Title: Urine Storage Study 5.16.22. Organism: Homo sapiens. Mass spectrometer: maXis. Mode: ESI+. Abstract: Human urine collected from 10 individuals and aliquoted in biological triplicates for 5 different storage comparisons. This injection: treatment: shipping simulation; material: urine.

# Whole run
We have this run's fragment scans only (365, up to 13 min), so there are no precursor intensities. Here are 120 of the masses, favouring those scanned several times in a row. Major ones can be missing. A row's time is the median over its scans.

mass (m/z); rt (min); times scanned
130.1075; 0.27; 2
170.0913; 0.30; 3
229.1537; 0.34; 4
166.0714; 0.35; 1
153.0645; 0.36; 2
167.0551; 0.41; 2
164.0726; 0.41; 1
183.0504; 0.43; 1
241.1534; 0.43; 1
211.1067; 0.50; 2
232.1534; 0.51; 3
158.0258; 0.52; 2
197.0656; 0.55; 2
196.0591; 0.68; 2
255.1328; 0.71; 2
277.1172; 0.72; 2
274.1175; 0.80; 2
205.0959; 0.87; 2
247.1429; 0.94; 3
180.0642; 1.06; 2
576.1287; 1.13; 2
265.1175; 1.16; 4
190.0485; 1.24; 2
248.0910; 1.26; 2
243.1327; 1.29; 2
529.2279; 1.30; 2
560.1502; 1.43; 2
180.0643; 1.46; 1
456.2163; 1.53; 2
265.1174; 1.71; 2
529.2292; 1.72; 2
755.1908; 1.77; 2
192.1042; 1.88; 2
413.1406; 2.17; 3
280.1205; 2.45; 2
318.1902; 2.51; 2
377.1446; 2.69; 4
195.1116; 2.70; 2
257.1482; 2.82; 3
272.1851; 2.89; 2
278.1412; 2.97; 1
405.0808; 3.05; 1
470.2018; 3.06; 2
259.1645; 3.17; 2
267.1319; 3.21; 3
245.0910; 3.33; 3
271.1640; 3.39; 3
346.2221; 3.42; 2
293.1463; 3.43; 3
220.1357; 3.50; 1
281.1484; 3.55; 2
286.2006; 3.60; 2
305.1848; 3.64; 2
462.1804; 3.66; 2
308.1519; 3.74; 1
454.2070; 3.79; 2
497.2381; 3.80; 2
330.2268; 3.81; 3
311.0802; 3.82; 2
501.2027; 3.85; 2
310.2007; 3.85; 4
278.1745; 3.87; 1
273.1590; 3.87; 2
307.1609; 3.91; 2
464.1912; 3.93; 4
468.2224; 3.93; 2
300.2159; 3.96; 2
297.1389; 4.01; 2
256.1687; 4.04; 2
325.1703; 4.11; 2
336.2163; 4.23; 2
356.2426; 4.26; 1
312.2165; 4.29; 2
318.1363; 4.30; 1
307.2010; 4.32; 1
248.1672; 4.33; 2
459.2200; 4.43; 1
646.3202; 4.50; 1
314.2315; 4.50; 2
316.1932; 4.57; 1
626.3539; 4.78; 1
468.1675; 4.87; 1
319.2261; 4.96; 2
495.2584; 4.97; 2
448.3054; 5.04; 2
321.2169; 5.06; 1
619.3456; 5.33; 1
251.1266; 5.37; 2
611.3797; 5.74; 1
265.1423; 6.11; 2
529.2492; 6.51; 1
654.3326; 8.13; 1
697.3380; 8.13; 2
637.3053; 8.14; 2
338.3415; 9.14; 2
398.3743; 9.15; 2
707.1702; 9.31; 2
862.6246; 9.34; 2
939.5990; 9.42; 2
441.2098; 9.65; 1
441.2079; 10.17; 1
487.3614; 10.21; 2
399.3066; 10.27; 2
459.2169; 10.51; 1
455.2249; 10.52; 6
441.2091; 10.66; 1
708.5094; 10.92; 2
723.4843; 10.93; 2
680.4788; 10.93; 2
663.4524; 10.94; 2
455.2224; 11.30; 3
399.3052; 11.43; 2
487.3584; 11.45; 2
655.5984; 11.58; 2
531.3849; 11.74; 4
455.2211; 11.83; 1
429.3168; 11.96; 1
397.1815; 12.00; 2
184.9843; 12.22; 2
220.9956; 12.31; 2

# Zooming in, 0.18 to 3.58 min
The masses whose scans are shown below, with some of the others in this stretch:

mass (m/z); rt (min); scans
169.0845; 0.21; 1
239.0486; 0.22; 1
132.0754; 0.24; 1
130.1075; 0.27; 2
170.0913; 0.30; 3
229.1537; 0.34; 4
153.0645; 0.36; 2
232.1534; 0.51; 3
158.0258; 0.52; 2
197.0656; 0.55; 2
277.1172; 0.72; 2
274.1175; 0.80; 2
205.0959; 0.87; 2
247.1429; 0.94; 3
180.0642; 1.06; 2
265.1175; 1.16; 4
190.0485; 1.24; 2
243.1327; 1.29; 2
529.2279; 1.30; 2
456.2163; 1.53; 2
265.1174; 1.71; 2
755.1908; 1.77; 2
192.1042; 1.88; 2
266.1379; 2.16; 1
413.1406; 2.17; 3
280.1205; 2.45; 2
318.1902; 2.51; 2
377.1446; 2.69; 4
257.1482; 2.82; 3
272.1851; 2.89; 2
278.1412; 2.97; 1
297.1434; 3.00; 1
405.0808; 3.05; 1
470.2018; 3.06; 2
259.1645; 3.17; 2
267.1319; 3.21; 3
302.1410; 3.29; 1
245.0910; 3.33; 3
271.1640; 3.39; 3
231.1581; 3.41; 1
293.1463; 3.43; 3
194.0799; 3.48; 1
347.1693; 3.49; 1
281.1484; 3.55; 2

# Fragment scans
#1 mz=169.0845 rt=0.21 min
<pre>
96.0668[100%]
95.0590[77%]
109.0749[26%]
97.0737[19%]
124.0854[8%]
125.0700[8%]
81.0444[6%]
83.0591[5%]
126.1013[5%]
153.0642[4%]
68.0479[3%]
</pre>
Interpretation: By mass alone: 125.0700 C6H9N2O+, 124.0854 C6H10N3+, 109.0749 C6H9N2+, 95.0590 C5H7N2+. No formula scored well. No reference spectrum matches.

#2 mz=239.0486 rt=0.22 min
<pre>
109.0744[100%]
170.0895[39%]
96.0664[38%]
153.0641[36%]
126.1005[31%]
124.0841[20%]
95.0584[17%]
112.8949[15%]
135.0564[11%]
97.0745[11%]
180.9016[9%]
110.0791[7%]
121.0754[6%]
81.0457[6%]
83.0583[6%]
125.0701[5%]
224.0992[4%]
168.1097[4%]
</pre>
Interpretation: By mass alone: 125.0701 C6H9N2O+, 109.0744 C6H9N2+, 97.0745 C5H9N2+. No formula scored well. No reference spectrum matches.

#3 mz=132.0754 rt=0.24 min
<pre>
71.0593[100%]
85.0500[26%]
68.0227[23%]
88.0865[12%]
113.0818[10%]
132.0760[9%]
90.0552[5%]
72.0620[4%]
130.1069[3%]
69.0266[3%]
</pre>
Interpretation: By mass alone: 88.0865 C3H10N3+, 71.0593 C3H7N2+. No formula scored well. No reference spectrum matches.

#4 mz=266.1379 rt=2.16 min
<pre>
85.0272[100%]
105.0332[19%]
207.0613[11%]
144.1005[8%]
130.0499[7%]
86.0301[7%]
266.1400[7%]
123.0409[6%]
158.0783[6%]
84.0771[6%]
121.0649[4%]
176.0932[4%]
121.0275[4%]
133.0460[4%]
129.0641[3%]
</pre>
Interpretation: The ion is C14H20NO4+. This scan alone may not settle the call.
Assigned peaks:
144.1005 C7H14NO2+
105.0332 C7H5O+
85.0272 C4H5O2+

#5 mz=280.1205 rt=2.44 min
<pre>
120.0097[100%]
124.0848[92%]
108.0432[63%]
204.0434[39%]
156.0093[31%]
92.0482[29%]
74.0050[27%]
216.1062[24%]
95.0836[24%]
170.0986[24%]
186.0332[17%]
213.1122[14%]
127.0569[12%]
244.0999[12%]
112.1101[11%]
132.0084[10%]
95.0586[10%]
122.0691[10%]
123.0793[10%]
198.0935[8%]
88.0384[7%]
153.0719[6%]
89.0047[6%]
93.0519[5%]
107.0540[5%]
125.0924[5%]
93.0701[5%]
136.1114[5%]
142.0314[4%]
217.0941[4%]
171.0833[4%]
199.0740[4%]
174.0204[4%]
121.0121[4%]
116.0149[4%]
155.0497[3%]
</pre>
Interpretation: Ion formula probably C11H22NO5S+.
Assigned peaks:
198.0935 C10H16NOS+
186.0332 C8H10O3S+•
170.0986 C9H16NS+
153.0719 C9H13S+
142.0314 C6H8NOS+
136.1114 C9H14N+
127.0569 C7H11S+
123.0793 C8H11O+
120.0097 C3H6NO2S+
112.1101 C7H14N+
108.0432 C6H6NO+
92.0482 C6H6N+
89.0047 C3H5OS+
88.0384 C3H6NO2+
74.0050 C2H4NS+
Ranked candidates for C11H21NO5S [M+H]+:
CCCCCC(O)C(SCC(N)C(=O)O)C(=O)O (in silico), p=15%
not listed, p=85%

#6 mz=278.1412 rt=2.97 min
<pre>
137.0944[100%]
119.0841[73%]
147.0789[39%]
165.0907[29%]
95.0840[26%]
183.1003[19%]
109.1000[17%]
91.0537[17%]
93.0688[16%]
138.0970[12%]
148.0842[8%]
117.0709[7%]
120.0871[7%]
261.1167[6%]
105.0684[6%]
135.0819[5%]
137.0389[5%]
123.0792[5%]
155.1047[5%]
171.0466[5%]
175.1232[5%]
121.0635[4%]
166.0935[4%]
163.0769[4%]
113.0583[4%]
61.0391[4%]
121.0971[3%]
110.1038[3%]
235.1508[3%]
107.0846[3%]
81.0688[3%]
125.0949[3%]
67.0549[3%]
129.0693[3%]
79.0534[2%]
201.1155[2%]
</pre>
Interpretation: C12H24NO4S+; most likely C12H20O4S as [M+NH4]+. No structure assigned.
Assigned peaks:
183.1003 C10H15O3+
155.1047 C9H15O2+
147.0789 C10H11O+
137.0944 C9H13O+
135.0819 C6H15OS+
123.0792 C8H11O+
121.0635 C8H9O+
119.0841 C9H11+
109.1000 C8H13+
105.0684 C8H9+
95.0840 C7H11+
93.0688 C7H9+
91.0537 C7H7+

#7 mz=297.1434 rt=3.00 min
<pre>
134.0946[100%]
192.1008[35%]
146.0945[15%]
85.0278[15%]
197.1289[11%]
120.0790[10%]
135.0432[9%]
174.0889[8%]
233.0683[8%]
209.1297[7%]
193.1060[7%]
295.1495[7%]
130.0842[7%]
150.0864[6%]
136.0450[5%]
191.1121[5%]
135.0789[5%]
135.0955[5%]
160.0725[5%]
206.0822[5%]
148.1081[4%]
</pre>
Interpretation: Ion formula probably C14H21N2O5+.
Assigned peaks:
192.1008 C11H14NO2+
174.0889 C11H12NO+
146.0945 C10H12N+
135.0789 C9H11O+
135.0432 C8H7O2+
134.0946 C9H12N+
130.0842 C6H12NO2+
120.0790 C8H10N+
85.0278 C4H5O2+

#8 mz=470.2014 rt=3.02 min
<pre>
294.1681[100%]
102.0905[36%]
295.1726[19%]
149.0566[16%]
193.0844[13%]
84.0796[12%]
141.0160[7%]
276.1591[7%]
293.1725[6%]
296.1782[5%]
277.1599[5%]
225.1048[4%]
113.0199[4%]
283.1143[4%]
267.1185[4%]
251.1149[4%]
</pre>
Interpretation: Ion formula probably C22H32NO10+.
Assigned peaks:
294.1681 C16H24NO4+
293.1725 C17H25O4+
193.0844 C11H13O3+
141.0160 C6H5O4+
102.0905 C5H12NO+
84.0796 C5H10N+

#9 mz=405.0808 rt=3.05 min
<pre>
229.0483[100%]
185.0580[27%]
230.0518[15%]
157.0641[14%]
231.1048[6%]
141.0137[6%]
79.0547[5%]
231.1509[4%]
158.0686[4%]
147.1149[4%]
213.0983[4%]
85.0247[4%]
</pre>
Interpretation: C19H17O10+; most likely C19H16O10 as [M+H]+. No structure assigned. Class: Organooxygen compounds.
Assigned peaks:
229.0483 C13H9O4+
185.0580 C12H9O2+
157.0641 C11H9O+
Ranked candidates for C19H16O10 [M+H]+:
urolithin A 8-O-glucuronide, O=C(O)C1OC(Oc2ccc3c(c2)c(=O)oc2cc(O)ccc23)C(O)C(O)C1O, p=22%
O=C(O)C1OC(Oc2ccc3c(c2)oc(=O)c2cc(O)ccc23)C(O)C(O)C1O, p=17%
not listed, p=61%

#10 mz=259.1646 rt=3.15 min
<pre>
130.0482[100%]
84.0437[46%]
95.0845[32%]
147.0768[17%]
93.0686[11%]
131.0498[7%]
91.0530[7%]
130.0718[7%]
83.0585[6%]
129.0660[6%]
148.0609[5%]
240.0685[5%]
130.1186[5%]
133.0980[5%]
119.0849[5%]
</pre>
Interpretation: Tentatively 4-methylhexanoylglutamine, CCC(C)CCC(=O)NC(CCC(N)=O)C(=O)O or a related isomer (C12H22N2O4, [M+H]+). Class: Carboxylic acids and derivatives.
Assigned peaks:
130.0482 C5H8NO3+
119.0849 C9H11+
95.0845 C7H11+
93.0686 C7H9+
91.0530 C7H7+
84.0437 C4H6NO+

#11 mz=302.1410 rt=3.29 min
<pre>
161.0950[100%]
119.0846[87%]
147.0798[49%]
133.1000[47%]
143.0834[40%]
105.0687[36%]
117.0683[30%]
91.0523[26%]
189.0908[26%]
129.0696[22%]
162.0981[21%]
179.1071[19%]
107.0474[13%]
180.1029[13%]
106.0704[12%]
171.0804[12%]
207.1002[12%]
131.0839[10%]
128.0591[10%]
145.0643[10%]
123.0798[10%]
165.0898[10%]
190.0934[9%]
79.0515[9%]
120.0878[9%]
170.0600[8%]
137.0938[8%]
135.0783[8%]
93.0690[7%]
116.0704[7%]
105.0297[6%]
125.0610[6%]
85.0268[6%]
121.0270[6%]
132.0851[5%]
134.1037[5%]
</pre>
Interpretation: C14H24NO4S+; most likely C14H20O4S as [M+NH4]+. No structure assigned.
Assigned peaks:
207.1002 C12H15O3+
180.1029 C7H18NO2S+
165.0898 C10H13O2+
161.0950 C11H13O+
147.0798 C10H11O+
145.0643 C10H9O+
143.0834 C11H11+
137.0938 C9H13O+
135.0783 C9H11O+
133.1000 C10H13+
131.0839 C10H11+
129.0696 C10H9+
123.0798 C8H11O+
121.0270 C7H5O2+
119.0846 C9H11+
117.0683 C9H9+
107.0474 C7H7O+
105.0687 C8H9+
93.0690 C7H9+
85.0268 C4H5O2+

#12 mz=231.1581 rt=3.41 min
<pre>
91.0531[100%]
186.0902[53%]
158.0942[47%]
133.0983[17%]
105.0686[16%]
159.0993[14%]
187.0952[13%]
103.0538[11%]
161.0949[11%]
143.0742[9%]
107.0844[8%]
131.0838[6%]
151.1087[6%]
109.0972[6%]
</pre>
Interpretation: C12H23O4+; most likely C12H22O4 as [M+H]+. No structure assigned.

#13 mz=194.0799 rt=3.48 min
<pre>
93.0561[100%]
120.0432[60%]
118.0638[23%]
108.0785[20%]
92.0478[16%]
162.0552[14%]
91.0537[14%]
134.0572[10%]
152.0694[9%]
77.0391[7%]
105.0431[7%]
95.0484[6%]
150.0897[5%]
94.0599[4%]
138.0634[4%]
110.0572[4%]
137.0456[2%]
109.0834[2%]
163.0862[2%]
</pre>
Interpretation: [M+H]+ of C10H11NO3; best candidate, uncertain: methyl 4-acetamidobenzoate, COC(=O)c1ccc(NC(C)=O)cc1. Class: Benzene and substituted derivatives.
Assigned peaks:
152.0694 C8H10NO2+ loss of C2H2O
150.0897 C9H12NO+ loss of CO2
120.0432 C7H6NO+ loss of C3H6O2
118.0638 C8H8N+ loss of C2H4O3
95.0484 C6H7O+ loss of C4H5NO2
93.0561 C6H7N+•
92.0478 C6H6N+
91.0537 C7H7+
Ranked candidates for C10H11NO3 [M+H]+:
methyl 4-acetamidobenzoate, COC(=O)c1ccc(NC(C)=O)cc1, p=66%
not listed, p=34%

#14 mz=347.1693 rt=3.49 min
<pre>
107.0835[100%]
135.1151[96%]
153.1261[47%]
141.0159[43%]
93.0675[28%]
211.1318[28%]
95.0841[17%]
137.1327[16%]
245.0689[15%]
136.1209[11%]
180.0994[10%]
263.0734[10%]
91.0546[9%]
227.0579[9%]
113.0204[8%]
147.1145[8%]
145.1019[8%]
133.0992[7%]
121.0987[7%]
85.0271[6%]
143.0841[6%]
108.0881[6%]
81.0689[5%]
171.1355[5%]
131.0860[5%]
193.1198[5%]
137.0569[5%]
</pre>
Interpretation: The ion is C16H27O8+. This ion alone may not settle the call.

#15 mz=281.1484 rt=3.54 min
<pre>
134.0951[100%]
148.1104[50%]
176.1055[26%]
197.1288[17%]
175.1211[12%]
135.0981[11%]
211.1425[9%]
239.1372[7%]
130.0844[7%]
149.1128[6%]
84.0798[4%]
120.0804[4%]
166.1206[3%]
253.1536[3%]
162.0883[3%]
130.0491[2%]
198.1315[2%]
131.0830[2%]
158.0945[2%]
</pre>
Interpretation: C14H21N2O4+; most likely C14H20N2O4 as [M+H]+. No structure assigned.
Assigned peaks:
239.1372 C12H19N2O3+ loss of C2H2O
211.1425 C11H19N2O2+ loss of C3H2O2
176.1055 C11H14NO+
175.1211 C11H15N2+
148.1104 C10H14N+
134.0951 C9H12N+
130.0844 C6H12NO2+
84.0798 C5H10N+
Ranked candidates for C14H20N2O4 [M+H]+:
CC(=O)NC(CCCCn1c(C)ccc1C=O)C(=O)O (in silico), p=17%
not listed, p=83%

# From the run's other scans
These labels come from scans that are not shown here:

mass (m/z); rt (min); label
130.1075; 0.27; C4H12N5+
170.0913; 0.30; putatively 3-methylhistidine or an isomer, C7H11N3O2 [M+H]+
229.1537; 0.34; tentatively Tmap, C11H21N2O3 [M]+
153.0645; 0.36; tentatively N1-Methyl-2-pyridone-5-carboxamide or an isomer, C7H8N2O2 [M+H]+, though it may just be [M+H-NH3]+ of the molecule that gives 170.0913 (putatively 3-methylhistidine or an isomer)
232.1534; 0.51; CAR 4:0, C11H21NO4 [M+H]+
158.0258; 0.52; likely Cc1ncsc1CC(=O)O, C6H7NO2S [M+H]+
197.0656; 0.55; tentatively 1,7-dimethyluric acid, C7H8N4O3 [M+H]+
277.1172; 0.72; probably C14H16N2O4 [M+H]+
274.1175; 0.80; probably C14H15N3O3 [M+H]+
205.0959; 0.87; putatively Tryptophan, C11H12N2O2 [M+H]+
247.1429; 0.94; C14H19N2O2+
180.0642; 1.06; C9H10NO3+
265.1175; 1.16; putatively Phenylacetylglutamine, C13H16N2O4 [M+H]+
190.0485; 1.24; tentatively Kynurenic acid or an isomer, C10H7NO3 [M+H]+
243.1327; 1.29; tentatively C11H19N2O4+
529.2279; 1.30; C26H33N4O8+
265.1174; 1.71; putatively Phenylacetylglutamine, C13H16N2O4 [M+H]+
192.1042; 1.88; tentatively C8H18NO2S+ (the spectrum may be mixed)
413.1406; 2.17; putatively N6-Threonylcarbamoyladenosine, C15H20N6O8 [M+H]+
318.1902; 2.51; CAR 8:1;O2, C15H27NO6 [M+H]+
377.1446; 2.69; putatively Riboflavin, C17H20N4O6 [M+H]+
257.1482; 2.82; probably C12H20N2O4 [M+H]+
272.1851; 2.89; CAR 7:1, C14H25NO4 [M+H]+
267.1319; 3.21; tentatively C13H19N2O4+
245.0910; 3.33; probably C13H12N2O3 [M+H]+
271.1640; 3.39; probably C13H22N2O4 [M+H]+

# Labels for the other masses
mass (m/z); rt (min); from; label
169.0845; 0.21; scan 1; unknown
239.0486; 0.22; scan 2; unknown
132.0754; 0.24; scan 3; unknown
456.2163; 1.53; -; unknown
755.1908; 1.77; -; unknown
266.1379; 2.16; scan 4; probably C14H20NO4+
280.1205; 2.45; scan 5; tentatively C11H22NO5S+
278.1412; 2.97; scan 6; probably C12H20O4S [M+NH4]+
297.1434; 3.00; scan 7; tentatively C14H21N2O5+
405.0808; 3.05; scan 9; probably C19H16O10 [M+H]+
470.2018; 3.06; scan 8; tentatively C22H32NO10+
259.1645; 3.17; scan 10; tentatively 4-methylhexanoylglutamine or an isomer, C12H22N2O4 [M+H]+
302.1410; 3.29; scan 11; probably C14H20O4S [M+NH4]+
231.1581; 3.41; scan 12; probably C12H22O4 [M+H]+
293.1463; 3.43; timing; probably [M+Na]+ of the molecule that gives 271.1640 (C13H22N2O4)
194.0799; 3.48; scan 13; tentatively methyl 4-acetamidobenzoate, C10H11NO3 [M+H]+
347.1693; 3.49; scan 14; probably C16H27O8+
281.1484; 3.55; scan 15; probably C14H20N2O4 [M+H]+

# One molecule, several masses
- At 3.39 min, 2 masses probably come from one molecule, C13H22N2O4: 271.1640 [M+H]+ and 293.1463 [M+Na]+.